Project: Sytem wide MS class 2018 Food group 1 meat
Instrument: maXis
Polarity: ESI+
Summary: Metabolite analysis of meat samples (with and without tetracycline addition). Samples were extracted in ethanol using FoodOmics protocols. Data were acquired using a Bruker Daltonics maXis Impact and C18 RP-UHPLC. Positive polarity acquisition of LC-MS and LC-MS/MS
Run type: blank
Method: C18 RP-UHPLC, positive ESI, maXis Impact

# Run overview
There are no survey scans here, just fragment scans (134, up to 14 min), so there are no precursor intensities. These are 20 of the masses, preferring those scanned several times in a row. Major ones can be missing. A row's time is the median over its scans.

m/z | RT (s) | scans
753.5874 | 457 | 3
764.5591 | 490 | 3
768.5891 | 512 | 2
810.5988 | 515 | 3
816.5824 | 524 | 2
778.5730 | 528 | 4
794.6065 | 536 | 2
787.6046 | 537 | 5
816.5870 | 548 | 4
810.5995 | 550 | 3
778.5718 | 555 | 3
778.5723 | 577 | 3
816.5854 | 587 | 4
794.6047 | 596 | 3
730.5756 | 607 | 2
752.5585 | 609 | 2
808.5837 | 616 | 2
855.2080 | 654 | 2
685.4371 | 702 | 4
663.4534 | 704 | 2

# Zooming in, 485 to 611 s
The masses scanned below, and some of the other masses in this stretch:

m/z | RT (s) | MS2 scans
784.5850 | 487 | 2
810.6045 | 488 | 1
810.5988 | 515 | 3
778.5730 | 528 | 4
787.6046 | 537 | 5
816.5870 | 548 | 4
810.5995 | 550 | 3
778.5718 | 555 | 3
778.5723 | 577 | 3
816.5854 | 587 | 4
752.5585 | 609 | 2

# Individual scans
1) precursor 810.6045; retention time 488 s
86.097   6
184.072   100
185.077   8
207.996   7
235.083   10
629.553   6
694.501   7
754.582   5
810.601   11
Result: Lipid: PC 38:4 (C46H84NO8P, [M+H]+).
Peak formulas, by exact mass: 86.097 C5H12N+ | 235.083 C12H13NO4+• | 810.601 C46H85NO8P+ (precursor)

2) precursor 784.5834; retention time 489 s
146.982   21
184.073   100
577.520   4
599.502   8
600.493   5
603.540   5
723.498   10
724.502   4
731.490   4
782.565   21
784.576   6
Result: Ion C44H83NO8P+, likely [M+H]+ of C44H82NO8P; structure open. Estimated probability 0.97. Class: Glycerophospholipids.
Peak formulas, by exact mass: 577.520 C37H69O4+ | 599.502 C39H67O4+

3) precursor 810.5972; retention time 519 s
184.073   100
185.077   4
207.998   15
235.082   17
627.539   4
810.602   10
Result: Fragments are those of a phosphatidylcholine. Mass fits PC 38:4, C46H84NO8P, as [M+H]+.

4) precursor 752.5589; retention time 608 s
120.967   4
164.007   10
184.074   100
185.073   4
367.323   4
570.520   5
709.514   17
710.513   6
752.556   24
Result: Composition C41H80NNaO7P+; not identified further. Another ion of the same compound would help confirm this. Estimated probability 0.92.
Peak formulas, by exact mass: 570.520 C36H69NNaO2+ | 709.514 C39H75NaO7P+ | 710.513 C38H74NNaO7P+ | 752.556 C41H80NNaO7P+ (precursor)

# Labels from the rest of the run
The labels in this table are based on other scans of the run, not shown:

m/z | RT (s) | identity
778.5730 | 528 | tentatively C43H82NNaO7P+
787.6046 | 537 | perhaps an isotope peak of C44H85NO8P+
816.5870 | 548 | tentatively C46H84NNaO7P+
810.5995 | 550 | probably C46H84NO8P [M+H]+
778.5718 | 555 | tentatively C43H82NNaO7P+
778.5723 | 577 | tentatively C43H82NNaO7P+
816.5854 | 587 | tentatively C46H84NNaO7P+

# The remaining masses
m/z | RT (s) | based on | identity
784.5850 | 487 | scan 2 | probably C44H82NO8P [M+H]+
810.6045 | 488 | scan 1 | PC 38:4, C46H84NO8P [M+H]+
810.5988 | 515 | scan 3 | PC 38:4, C46H84NO8P [M+H]+
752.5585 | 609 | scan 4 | probably C41H80NNaO7P+